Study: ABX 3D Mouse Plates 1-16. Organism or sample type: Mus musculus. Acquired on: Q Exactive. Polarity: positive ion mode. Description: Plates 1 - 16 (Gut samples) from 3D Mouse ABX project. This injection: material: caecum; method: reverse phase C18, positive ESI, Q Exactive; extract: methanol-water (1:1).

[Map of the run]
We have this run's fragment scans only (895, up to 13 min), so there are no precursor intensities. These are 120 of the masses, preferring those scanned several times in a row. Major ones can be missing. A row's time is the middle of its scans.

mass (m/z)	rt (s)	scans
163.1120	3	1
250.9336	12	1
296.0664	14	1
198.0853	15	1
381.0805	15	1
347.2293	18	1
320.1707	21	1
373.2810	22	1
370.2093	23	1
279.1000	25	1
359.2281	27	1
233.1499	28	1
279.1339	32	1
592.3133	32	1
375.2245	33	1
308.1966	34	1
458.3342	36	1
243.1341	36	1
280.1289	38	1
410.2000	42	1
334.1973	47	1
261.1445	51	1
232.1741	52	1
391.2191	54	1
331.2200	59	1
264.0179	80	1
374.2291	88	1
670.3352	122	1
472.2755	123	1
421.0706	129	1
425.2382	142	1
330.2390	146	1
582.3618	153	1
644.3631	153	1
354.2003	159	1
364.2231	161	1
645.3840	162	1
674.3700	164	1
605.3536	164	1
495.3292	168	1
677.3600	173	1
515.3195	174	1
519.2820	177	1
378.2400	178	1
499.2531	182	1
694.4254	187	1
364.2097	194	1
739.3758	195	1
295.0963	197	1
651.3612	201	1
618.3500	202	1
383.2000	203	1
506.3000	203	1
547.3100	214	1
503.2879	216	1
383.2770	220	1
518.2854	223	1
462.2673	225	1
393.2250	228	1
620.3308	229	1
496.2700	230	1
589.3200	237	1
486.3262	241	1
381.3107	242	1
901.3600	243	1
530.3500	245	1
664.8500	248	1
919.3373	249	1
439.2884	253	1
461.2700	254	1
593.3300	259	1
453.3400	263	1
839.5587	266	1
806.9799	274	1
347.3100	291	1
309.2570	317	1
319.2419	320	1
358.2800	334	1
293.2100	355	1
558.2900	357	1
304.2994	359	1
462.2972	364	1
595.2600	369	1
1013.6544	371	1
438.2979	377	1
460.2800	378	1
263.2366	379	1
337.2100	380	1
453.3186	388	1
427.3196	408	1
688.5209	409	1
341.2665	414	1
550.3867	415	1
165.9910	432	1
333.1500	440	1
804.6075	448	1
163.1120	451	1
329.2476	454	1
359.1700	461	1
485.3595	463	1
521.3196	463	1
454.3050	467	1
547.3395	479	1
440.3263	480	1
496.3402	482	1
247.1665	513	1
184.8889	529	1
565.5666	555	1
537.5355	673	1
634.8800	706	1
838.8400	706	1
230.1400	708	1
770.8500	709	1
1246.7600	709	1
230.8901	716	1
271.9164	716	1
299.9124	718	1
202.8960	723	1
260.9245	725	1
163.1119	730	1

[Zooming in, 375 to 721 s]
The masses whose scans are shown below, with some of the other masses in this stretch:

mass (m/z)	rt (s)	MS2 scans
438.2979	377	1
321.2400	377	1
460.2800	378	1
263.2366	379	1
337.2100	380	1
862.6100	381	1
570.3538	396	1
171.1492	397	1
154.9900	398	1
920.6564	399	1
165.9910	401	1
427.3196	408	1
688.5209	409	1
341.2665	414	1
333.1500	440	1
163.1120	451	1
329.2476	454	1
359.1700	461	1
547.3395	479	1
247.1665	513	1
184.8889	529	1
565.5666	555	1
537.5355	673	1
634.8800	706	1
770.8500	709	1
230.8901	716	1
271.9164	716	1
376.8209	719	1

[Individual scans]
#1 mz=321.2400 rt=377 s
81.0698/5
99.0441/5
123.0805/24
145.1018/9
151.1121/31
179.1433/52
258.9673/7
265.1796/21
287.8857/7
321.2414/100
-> Composition C18H34NaO3+; not identified further. This ion alone may not settle the call.
Annotated peaks: 81.0698: C6H9+ | 99.0441: C5H7O2+ | 123.0805: C8H11O+ | 145.1018: C11H13+ | 151.1121: C10H15O+ | 179.1433: C12H19O+ | 321.2414: C18H34NaO3+ precursor

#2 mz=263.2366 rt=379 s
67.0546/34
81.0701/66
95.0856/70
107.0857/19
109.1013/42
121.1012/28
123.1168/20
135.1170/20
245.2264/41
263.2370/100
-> Composition C18H31O+; not identified further.
Annotated peaks: 67.0546: C5H7+ | 81.0701: C6H9+ | 95.0856: C7H11+ | 107.0857: C8H11+ | 109.1013: C8H13+ | 121.1012: C9H13+ | 123.1168: C9H15+ | 135.1170: C10H15+ | 245.2264: C18H29+ (H2O lost) | 263.2370: C18H31O+ precursor

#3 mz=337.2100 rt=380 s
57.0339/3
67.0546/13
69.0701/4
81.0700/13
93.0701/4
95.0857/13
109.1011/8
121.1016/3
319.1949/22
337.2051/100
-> Fragments with one fitting formula: 121.1016 C9H13+, 109.1011 C8H13+, 95.0857 C7H11+, 93.0701 C7H9+, 81.0700 C6H9+, 69.0701 C5H9+, 67.0546 C5H7+, 57.0339 C3H5O+. No confident formula. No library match.

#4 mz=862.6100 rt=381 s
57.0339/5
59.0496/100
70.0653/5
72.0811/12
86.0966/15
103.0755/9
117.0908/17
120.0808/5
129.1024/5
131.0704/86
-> Fragments with one fitting formula: 131.0704 C6H11O3+, 120.0808 C8H10N+, 103.0755 C5H11O2+, 86.0966 C5H12N+, 72.0811 C4H10N+, 59.0496 C3H7O+. No confident formula. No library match.

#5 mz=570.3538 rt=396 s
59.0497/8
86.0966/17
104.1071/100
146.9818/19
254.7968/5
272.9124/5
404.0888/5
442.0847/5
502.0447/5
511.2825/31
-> Tentatively the lipid LPC 20:2 (C28H54NO7P, [M+Na]+).
Annotated peaks: 59.0497: C3H7O+ | 86.0966: C5H12N+ | 104.1071: C5H14NO+ | 146.9818: C2H5NaO4P+ | 511.2825: C25H45NaO7P+ (C3H9N lost)

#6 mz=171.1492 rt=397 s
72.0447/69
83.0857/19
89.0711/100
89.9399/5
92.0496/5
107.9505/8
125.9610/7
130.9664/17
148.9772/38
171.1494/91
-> Tentatively 3-Cyclohexyl-1,1-dimethylurea, CN(C)C(=O)NC1CCCCC1 (C9H18N2O, [M+H]+).
Ranked candidates for C9H18N2O [M+H]+: 3-Cyclohexyl-1,1-dimethylurea, CN(C)C(=O)NC1CCCCC1 (0.58) | not listed (0.42)
Annotated peaks: 72.0447: C3H6NO+ (C6H13N lost) | 83.0857: C6H11+ (C3H8N2O lost) | 89.0711: C3H9N2O+ (C6H10 lost) | 92.0496: C6H6N+ | 171.1494: C9H19N2O+ precursor

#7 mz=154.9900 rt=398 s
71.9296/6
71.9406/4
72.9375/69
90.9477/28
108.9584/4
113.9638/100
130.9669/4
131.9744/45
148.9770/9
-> Reads as inorganic or metal-containing ion.

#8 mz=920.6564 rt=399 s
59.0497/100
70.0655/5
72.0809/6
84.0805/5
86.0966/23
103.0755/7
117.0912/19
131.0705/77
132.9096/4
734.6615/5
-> Fragments with one fitting formula: 131.0705 C6H11O3+, 117.0912 C6H13O2+, 103.0755 C5H11O2+, 86.0966 C5H12N+, 72.0809 C4H10N+, 70.0655 C4H8N+, 59.0497 C3H7O+. No confident formula. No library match.

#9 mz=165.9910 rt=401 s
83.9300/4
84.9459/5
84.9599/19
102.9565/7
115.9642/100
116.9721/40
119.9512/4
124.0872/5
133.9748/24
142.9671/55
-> Reads as inorganic or metal-containing ion.

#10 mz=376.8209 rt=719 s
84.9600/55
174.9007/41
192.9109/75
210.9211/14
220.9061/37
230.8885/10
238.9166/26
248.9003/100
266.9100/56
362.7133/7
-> Reads as inorganic or metal-containing ion.

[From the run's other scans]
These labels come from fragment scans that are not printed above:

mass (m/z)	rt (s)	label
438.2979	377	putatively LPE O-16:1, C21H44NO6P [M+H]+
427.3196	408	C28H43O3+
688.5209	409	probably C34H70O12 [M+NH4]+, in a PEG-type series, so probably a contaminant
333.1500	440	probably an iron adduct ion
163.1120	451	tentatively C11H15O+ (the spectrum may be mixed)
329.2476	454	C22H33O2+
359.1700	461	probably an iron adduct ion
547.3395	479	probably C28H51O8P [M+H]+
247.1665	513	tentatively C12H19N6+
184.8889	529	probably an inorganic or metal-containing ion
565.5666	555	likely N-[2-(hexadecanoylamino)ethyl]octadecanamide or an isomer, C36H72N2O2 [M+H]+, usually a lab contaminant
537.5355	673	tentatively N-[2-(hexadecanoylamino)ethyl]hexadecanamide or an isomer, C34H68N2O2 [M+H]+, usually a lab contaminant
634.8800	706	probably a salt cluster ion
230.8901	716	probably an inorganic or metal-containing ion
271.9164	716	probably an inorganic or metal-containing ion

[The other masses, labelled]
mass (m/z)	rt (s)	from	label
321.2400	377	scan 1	probably C18H34NaO3+
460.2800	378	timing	probably [M+Na]+ of the molecule that gives 438.2979 (putatively LPE O-16:1)
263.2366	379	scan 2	C18H31O+
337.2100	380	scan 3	unknown
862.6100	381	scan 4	unknown
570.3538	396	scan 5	tentatively LPC 20:2, C28H54NO7P [M+Na]+
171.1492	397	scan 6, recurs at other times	tentatively 3-Cyclohexyl-1,1-dimethylurea, C9H18N2O [M+H]+ (perhaps background, or a peak's tail)
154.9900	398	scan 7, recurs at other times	probably an inorganic or metal-containing ion (perhaps background, or a peak's tail)
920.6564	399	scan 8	unknown
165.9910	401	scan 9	probably an inorganic or metal-containing ion
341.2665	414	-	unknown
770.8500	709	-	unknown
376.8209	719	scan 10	probably an inorganic or metal-containing ion

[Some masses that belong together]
- At 377 s, 2 masses probably come from one molecule, putatively LPE O-16:1 (C21H44NO6P): 438.2979 [M+H]+ and 460.2800 [M+Na]+.